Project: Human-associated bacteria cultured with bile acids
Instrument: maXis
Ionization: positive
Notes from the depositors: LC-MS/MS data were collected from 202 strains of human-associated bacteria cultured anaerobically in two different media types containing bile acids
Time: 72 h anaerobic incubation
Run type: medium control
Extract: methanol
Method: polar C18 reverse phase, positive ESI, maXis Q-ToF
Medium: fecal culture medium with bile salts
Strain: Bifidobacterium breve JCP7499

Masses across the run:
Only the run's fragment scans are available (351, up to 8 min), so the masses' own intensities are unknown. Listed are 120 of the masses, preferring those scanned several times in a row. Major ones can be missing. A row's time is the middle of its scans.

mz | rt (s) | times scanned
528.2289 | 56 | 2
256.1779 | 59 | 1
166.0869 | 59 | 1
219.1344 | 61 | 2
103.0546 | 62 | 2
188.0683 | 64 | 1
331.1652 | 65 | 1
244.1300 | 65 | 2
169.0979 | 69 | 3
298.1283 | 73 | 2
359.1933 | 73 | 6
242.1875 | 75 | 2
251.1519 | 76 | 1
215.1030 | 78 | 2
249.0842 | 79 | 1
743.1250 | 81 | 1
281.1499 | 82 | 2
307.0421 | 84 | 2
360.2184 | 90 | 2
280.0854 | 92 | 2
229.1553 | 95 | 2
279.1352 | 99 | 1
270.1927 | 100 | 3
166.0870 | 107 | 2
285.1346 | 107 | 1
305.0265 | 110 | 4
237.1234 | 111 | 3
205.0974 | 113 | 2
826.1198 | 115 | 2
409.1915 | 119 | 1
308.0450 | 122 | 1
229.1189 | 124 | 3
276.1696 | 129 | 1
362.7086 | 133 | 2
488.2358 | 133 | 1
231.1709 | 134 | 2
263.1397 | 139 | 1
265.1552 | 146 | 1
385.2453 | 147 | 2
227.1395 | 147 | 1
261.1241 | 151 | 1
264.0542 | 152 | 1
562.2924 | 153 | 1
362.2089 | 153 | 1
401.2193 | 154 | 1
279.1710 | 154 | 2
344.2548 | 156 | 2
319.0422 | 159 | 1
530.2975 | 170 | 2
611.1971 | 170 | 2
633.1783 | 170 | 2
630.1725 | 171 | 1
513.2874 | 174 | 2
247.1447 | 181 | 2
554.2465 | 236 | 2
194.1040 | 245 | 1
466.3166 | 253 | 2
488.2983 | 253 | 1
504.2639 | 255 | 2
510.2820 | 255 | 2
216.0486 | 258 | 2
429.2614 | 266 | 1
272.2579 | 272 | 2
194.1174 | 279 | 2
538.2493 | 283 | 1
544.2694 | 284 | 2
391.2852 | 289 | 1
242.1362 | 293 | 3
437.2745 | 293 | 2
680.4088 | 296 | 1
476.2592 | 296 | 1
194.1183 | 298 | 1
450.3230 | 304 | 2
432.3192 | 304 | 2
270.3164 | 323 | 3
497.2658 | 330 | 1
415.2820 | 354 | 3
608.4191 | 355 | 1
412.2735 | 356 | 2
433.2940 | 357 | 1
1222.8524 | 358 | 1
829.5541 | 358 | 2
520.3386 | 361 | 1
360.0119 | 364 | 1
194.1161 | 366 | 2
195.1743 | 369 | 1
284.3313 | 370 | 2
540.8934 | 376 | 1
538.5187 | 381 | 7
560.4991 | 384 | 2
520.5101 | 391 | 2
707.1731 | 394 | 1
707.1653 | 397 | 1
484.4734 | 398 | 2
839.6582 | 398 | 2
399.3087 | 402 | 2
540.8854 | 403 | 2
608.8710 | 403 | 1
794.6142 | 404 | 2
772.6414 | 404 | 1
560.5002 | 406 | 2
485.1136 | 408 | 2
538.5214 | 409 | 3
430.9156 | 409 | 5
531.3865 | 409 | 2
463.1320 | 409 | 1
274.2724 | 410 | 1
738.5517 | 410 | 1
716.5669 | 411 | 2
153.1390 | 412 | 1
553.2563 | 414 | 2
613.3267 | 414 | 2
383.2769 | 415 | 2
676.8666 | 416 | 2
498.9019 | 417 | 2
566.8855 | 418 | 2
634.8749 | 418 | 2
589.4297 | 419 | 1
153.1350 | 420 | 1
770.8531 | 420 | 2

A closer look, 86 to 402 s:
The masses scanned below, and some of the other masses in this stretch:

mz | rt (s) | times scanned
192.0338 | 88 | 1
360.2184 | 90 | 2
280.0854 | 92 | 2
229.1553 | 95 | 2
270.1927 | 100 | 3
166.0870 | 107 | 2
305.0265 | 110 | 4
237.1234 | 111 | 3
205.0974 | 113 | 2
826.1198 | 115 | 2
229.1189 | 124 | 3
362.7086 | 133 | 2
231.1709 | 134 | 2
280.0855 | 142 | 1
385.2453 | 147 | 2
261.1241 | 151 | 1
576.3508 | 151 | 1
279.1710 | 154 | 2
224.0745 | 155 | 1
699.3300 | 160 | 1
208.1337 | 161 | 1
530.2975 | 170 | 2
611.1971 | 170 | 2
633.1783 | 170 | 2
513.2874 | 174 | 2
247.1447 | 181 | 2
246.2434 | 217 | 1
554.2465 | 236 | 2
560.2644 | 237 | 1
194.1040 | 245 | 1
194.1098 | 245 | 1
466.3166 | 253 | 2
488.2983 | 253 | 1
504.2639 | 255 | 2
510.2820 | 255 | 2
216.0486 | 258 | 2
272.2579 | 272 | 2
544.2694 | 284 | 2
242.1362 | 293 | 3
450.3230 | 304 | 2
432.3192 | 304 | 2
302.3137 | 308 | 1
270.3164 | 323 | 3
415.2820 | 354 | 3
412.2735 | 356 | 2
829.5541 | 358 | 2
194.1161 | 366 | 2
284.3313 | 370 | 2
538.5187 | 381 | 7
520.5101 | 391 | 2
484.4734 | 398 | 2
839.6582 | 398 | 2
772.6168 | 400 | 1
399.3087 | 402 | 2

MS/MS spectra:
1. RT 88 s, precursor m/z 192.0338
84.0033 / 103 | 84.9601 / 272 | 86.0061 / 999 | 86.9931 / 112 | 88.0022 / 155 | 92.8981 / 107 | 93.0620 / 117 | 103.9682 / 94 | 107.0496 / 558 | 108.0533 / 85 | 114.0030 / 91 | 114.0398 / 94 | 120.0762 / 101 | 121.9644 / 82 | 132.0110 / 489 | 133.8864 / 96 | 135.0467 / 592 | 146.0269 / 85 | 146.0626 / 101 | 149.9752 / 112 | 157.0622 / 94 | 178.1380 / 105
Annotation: Best ion formula, uncertain: C6H10NO4S+. This scan alone may not settle the call. Some main peaks are unassigned, so the spectrum may be mixed.

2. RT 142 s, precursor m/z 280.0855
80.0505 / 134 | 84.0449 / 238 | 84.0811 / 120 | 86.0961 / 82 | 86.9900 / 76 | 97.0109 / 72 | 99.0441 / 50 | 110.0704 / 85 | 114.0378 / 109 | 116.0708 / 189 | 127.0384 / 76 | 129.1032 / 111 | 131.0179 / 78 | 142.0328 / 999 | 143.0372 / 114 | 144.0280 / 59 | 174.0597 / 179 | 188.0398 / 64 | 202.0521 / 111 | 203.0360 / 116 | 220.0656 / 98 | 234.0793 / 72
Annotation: Likely formula C10H17NO6S ([M+H]+, ion C10H18NO6S+). Likely class: Carboxylic acids and derivatives.
Peaks: 80.0505: C5H6N+ | 84.0449: C4H6NO+ loss of C6H12O5S | 84.0811: C5H10N+ loss of C5H8O6S | 86.0961: C5H12N+ loss of C5H6O6S | 86.9900: C3H3OS+ loss of C7H15NO5 | 97.0109: C5H5S+ loss of C5H13NO6 | 99.0441: C5H7O2+ loss of C5H11NO4S | 114.0378: C5H8NS+ loss of C5H10O6 | 116.0708: C5H10NO2+ loss of C5H8O4S | 127.0384: C6H7O3+ loss of C4H11NO3S | 142.0328: C6H8NOS+ loss of C4H10O5 | 174.0597: C7H12NO2S+ loss of C3H6O4 | 220.0656: C8H14NO4S+ loss of C2H4O2 | 234.0793: C9H16NO4S+ loss of CH2O2
Chance of each structure for C10H17NO6S [M+H]+: COC(=O)CCC(NC(CS)C(=O)O)C(=O)OC (in silico) 0.21 | O=C(O)CCCC(NC(CCS)C(=O)O)C(=O)O 0.03 | not listed 0.76

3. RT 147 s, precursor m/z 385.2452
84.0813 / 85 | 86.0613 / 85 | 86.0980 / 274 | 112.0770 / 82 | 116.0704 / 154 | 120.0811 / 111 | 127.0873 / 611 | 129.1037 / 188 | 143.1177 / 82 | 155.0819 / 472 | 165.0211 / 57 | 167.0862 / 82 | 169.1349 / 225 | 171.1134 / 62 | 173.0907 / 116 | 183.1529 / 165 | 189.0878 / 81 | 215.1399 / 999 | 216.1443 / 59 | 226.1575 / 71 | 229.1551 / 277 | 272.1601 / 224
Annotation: Likely formula C18H32N4O5 ([M+H]+, ion C18H33N4O5+).
Peaks: 84.0813: C5H10N+ | 116.0704: C5H10NO2+ | 120.0811: C8H10N+ | 127.0873: C6H11N2O+ | 143.1177: C7H15N2O+ | 155.0819: C7H11N2O2+ | 167.0862: C13H11+ | 169.1349: C9H17N2O+ | 171.1134: C8H15N2O2+ | 189.0878: C7H13N2O4+ loss of C11H20N2O | 215.1399: C10H19N2O3+ loss of C8H14N2O2 | 229.1551: C11H21N2O3+ loss of C7H12N2O2 | 272.1601: C12H22N3O4+ loss of C6H11NO
Chance of each structure for C18H32N4O5 [M+H]+: CC(C)CC(N)C(=O)NCC(=O)N1CCCC1C(=O)NC(C(=O)O)C(C)C (in silico) 0.09 | CCC(C)C(N)C(=O)NCC(=O)N1CCCC1C(=O)NC(C(=O)O)C(C)C (in silico) 0.06 | not listed 0.85

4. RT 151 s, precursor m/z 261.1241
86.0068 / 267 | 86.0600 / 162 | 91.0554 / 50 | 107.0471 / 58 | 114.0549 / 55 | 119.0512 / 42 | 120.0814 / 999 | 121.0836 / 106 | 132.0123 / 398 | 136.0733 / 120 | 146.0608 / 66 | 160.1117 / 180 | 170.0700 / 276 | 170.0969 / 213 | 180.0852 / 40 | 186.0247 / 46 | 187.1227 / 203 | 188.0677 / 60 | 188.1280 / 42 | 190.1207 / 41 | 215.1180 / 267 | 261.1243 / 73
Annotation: Likely formula C14H16N2O3 ([M+H]+, ion C14H17N2O3+).
Peaks: 86.0600: C4H8NO+ loss of C10H9NO2 | 91.0554: C7H7+ loss of C7H10N2O3 | 114.0549: C5H8NO2+ loss of C9H9NO | 120.0814: C8H10N+ loss of C6H7NO3 | 146.0608: C9H8NO+ loss of C5H9NO2 | 160.1117: C11H14N+ loss of C3H3NO3 | 170.0700: C7H10N2O3+• | 170.0969: C12H12N+ loss of C2H5NO3 | 187.1227: C12H15N2+ loss of C2H2O3 | 215.1180: C13H15N2O+ loss of CH2O2 | 261.1243: precursor
Chance of each structure for C14H16N2O3 [M+H]+: cyclo(-L-Phe-D-6-Hyp), O=C1C(Cc2ccccc2)N=C(O)C2(O)CCCN12 0.27 | cyclo(Phe-4-Hyp), O=C1C(Cc2ccccc2)N=C(O)C2CC(O)CN12 0.20 | 3S-hydroxylcyclo(S-Pro-S-Phe), O=C1NC(Cc2ccccc2)C(=O)N2C(O)CCC12 0.11 | O=C1NC(Cc2ccccc2)C(=O)N2CCC(O)C12 0.03 | not listed 0.39

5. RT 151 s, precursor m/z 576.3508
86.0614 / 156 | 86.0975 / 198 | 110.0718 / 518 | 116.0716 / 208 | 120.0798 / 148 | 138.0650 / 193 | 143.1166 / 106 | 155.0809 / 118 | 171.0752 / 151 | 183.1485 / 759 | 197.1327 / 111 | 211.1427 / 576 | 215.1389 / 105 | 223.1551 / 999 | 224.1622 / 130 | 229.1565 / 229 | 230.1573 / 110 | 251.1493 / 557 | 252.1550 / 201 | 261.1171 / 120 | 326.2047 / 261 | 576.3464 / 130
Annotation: Likely formula C28H45N7O6 ([M+H]+, ion C28H46N7O6+).
Peaks: 86.0975: C5H12N+ | 110.0718: C5H8N3+ | 116.0716: C5H10NO2+ | 155.0809: C5H9N5O+• | 171.0752: C5H9N5O2+• | 197.1327: C15H17+ | 211.1427: C9H17N5O+• | 215.1389: C10H19N2O3+ | 229.1565: C11H21N2O3+ | 251.1493: C11H23O6+ | 261.1171: C18H15NO+• | 326.2047: C11H28N5O6+ | 576.3464: precursor
Chance of each structure for C28H45N7O6 [M+H]+: CC(C)CC(NC(=O)C1CCCN1C(=O)C(CC(C)C)NC(=O)C(N)Cc1cnc[nH]1)C(=O)N1CCCC1C(=O)O 0.13 | CCC(C)C(NC(=O)C1CCCN1C(=O)C(NC(=O)C(N)Cc1cnc[nH]1)C(C)CC)C(=O)N1CCCC1C(=O)O (in silico) 0.04 | CCC(C)C(NC(=O)C(N)Cc1cnc[nH]1)C(=O)N1CCCC1C(=O)NC(CC(C)C)C(=O)N1CCCC1C(=O)O (in silico) 0.03 | not listed 0.80

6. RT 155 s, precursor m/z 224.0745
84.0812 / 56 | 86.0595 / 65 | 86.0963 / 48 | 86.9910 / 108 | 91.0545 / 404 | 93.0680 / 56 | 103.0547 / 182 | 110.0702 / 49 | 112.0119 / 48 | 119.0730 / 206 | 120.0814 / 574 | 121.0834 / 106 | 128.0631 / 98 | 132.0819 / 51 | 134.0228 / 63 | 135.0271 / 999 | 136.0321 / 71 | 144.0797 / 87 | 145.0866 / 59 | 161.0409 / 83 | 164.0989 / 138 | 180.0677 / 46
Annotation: Likely formula C11H13NO2S ([M+H]+, ion C11H14NO2S+). Likely class: Carboxylic acids and derivatives.
Peaks: 84.0812: C5H10N+ loss of C6H4O2S | 86.0595: C4H8NO+ loss of C7H6OS | 86.9910: C3H3OS+ loss of C8H11NO | 91.0545: C7H7+ loss of C4H7NO2S | 103.0547: C8H7+ loss of C3H7NO2S | 119.0730: C8H9N+• | 120.0814: C8H10N+ loss of C3H4O2S | 132.0819: C9H10N+ loss of C2H4O2S | 135.0271: C8H7S+ loss of C3H7NO2
Chance of each structure for C11H13NO2S [M+H]+: 2-benzyl-1,3-thiazolidine-4-carboxylic acid, O=C(O)C1CSC(Cc2ccccc2)N1 0.48 | O=C(O)C(CS)N=CCc1ccccc1 (in silico) 0.04 | not listed 0.48

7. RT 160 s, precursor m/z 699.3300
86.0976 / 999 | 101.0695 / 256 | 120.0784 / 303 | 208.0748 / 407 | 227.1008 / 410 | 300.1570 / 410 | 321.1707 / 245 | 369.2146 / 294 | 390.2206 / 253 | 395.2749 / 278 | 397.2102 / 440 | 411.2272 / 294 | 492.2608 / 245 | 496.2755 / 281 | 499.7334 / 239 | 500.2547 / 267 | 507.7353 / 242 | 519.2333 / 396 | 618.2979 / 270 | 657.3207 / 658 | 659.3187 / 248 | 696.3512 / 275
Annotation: Mass differences fit C2H2O to 657.3207. Fragments with one fitting formula: 86.0976 C5H12N+. Commonly read as 86.0976 (leucine or isoleucine immonium), though other structures fit. No formula scored well. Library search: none.

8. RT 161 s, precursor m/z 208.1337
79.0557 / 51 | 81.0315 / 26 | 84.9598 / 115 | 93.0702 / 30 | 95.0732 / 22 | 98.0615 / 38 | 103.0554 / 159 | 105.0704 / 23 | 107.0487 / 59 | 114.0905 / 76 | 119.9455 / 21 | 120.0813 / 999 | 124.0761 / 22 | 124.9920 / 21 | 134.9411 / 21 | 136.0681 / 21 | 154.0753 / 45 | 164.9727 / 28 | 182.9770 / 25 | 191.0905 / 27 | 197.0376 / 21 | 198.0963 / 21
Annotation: Composition C12H18NO2+; not identified further.
Peaks: 103.0554: C8H7+ loss of C4H11NO2 | 107.0487: C7H7O+ loss of C5H11NO | 120.0813: C8H10N+ loss of C4H8O2

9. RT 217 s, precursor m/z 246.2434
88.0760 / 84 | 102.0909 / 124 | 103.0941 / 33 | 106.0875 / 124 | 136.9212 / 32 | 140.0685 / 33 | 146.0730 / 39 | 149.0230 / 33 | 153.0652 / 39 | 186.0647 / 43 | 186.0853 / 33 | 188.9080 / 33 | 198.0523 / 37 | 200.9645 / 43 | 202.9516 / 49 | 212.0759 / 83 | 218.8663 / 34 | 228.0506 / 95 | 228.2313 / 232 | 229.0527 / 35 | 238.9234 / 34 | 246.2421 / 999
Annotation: Best ion formula, uncertain: C14H32NO2+.

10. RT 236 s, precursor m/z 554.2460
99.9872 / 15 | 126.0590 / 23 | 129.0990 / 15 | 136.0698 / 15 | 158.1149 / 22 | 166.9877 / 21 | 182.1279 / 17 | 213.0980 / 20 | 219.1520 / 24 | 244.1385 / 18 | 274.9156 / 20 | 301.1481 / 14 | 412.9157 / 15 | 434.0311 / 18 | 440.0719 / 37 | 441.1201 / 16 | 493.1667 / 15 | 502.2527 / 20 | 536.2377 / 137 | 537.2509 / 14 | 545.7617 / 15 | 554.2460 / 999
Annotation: Best formula C27H33FN7O3P as [M+H]+; not identified further.
Peaks: 493.1667: C25H25FN5O3P+• | 554.2460: precursor

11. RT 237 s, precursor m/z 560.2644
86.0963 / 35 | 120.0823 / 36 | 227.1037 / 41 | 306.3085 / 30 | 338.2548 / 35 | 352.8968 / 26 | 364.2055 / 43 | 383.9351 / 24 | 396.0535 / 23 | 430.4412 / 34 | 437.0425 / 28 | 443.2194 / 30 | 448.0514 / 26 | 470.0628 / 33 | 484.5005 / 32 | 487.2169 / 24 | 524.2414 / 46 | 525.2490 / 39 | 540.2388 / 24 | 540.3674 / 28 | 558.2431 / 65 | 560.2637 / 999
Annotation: Fragments with one fitting formula: 86.0963 C5H12N+. Commonly read as 86.0963 (leucine or isoleucine immonium), though other structures fit. No formula scored well. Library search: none.

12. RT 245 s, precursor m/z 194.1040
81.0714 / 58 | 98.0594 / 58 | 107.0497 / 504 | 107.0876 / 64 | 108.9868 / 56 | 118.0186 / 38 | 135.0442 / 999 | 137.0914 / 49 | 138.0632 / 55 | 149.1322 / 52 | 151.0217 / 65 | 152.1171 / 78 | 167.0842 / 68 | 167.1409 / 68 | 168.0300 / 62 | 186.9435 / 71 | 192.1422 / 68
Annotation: No formula scored well. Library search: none.

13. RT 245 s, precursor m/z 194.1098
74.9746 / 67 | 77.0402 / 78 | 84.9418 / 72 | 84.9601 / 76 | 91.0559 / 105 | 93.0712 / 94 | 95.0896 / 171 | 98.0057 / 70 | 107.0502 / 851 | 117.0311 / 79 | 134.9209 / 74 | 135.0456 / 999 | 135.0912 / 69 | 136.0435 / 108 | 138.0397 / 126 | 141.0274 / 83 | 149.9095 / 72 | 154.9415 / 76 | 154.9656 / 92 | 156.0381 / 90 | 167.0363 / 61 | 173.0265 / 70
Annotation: No formula scored well. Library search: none.

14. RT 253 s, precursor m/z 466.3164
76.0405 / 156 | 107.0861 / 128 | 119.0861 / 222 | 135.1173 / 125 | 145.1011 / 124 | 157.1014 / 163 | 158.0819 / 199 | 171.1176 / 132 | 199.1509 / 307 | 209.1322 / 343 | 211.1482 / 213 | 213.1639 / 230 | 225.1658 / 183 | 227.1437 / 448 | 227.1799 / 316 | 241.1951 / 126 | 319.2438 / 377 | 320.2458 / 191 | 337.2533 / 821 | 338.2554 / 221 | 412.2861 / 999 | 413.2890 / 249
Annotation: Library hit: glycocholic acid; C26H43NO6; [M+H]+; CC(CCC(O)=NCC(=O)O)C1CCC2C3C(O)CC4CC(O)CCC4(C)C3CC(O)C12C. (Lipids and lipid-like molecules > Steroids and steroid derivatives).
Peaks: 107.0861: C8H11+ | 119.0861: C9H11+ | 135.1173: C10H15+ | 145.1011: C11H13+ | 157.1014: C12H13+ | 158.0819: C7H12NO3+ from *C(C)CCC(O)=NCC(=O)O | 171.1176: C13H15+ | 209.1322: C16H17+ | 211.1482: C16H19+ | 213.1639: C16H21+ | 225.1658: C17H21+ | 227.1437: C16H19O+ | 227.1799: C17H23+ | 241.1951: C18H25+ | 319.2438: C24H31+ | 320.2458: C16H34NO5+ loss of C10H10O | 337.2533: C24H33O+ | 412.2861: C26H38NO3+ loss of 3 H2O

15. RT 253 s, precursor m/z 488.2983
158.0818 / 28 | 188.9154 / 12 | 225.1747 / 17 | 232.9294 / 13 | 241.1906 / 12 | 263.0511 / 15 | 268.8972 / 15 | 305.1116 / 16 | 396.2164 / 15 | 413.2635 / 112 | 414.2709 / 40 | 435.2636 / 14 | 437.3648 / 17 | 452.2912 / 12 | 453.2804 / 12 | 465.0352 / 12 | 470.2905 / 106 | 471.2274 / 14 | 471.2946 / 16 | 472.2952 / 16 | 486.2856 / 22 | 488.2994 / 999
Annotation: Appears at about the same time as scan 14, and together they fit one molecule, C26H43NO6, as [M+H]+ there and [M+Na]+ here. So this ion is probably C26H43NNaO6+.

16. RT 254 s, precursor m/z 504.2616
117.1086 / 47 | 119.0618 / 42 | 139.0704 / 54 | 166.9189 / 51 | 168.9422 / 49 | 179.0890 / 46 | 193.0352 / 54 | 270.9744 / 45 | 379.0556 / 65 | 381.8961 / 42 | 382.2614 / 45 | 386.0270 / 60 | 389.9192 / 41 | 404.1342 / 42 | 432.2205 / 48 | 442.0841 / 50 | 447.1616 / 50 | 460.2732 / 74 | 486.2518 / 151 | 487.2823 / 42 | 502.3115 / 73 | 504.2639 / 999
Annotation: Mass differences fit H2O to 486.2518, CO2 to 460.2732. No formula scored well. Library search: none.

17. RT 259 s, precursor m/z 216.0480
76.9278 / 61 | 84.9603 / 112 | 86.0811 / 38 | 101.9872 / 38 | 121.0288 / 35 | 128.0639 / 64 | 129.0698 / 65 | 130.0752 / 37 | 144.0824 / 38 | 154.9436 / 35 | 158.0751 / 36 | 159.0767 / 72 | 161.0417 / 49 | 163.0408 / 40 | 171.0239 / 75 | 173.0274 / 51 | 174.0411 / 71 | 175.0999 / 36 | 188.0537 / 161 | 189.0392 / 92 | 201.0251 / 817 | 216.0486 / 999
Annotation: Likely formula C12H9NOS ([M+H]+, ion C12H10NOS+).
Peaks: 129.0698: C10H9+ loss of C2HNOS | 161.0417: C10H9S+ loss of C2HNO | 188.0537: C11H10NS+ loss of CO | 201.0251: C11H7NOS+• | 216.0486: precursor
Chance of each structure for C12H9NOS [M+H]+: 6-methylsulfanyl-1H-benzo[cd]indol-2-one, CSc1ccc2c3c(cccc13)C(=O)N2 0.15 | not listed 0.85

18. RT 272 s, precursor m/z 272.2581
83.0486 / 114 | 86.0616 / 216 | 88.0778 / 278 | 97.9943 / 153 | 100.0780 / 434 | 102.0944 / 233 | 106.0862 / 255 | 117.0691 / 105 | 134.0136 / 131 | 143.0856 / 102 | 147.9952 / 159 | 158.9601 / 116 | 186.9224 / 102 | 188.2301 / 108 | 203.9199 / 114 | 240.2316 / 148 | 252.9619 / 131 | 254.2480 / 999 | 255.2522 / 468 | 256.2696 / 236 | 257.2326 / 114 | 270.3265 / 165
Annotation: Composition C16H34NO2+; not identified further. Some main peaks are unassigned, so the spectrum may be mixed.

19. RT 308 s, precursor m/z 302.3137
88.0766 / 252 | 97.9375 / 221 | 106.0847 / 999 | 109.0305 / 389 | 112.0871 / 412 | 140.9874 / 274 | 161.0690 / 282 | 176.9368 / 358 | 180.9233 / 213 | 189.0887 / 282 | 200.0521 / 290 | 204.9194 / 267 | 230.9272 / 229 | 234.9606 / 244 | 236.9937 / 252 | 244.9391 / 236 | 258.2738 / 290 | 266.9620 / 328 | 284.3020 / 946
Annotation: Fragments with one fitting formula: 88.0766 C4H10NO+. No formula scored well. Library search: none.

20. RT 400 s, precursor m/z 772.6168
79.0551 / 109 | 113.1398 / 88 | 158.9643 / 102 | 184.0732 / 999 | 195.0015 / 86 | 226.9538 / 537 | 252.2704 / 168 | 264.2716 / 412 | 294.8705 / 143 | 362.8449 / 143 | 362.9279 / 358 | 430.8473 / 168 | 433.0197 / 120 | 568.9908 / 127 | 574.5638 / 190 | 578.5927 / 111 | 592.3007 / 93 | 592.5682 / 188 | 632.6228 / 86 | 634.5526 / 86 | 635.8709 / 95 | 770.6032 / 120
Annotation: Best ion formula, uncertain: C44H87NO7P+. This scan alone may not settle the call. Some main peaks are unassigned, so the spectrum may be mixed.

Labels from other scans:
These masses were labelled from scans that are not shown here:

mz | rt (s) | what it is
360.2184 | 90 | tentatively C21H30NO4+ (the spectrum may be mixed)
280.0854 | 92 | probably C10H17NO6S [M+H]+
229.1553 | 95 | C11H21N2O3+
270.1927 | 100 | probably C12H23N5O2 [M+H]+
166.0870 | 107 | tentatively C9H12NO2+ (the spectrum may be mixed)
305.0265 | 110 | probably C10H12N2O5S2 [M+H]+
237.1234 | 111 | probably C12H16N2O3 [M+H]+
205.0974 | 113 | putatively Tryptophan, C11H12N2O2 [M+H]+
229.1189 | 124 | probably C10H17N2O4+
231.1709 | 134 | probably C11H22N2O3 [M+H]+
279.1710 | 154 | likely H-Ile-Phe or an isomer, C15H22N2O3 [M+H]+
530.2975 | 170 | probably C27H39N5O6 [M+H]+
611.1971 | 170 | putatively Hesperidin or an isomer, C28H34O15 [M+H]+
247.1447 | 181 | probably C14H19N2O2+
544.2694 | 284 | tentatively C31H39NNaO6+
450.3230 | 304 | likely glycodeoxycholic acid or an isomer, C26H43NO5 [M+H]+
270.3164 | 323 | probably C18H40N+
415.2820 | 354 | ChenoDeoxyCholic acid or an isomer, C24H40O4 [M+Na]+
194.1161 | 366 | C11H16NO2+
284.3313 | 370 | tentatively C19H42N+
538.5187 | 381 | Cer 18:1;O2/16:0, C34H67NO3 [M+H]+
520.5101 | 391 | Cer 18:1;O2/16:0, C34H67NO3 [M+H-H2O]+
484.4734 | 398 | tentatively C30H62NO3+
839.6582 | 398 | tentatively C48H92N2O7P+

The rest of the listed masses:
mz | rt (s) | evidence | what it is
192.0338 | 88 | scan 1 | tentatively C6H10NO4S+ (the spectrum may be mixed)
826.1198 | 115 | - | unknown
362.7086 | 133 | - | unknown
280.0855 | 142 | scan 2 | probably C10H17NO6S [M+H]+
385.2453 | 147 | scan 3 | probably C18H32N4O5 [M+H]+
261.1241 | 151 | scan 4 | probably C14H16N2O3 [M+H]+
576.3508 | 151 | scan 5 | probably C28H45N7O6 [M+H]+
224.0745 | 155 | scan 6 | probably C11H13NO2S [M+H]+
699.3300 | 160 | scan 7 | unknown
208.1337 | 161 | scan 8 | C12H18NO2+
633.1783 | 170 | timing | probably [M+Na]+ of the molecule that gives 611.1971 (putatively Hesperidin or an isomer)
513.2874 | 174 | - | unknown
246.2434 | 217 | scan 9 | tentatively C14H32NO2+
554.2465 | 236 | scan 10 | probably C27H33FN7O3P [M+H]+
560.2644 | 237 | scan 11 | unknown
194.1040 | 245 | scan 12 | unknown
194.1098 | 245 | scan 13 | unknown
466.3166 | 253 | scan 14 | putatively glycocholic acid, C26H43NO6 [M+H]+
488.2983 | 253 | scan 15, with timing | probably [M+Na]+ of the molecule that gives 466.3166 (putatively glycocholic acid)
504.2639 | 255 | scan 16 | unknown
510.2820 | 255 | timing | probably [M+2Na-H]+ of the molecule that gives 466.3166 (putatively glycocholic acid)
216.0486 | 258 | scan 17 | probably C12H9NOS [M+H]+
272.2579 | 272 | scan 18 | probably C16H34NO2+ (the spectrum may be mixed)
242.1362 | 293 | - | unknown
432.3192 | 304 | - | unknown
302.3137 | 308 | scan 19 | unknown
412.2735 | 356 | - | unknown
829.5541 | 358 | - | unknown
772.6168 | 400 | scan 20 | tentatively C44H87NO7P+ (the spectrum may be mixed)
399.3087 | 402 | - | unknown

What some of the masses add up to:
- At 170 s, 2 masses probably come from one molecule, putatively Hesperidin or an isomer (C28H34O15): 611.1971 [M+H]+ and 633.1783 [M+Na]+.
- At 253 s, 3 masses probably come from one molecule, putatively glycocholic acid (C26H43NO6): 466.3166 [M+H]+, 488.2983 [M+Na]+ and 510.2820 [M+2Na-H]+.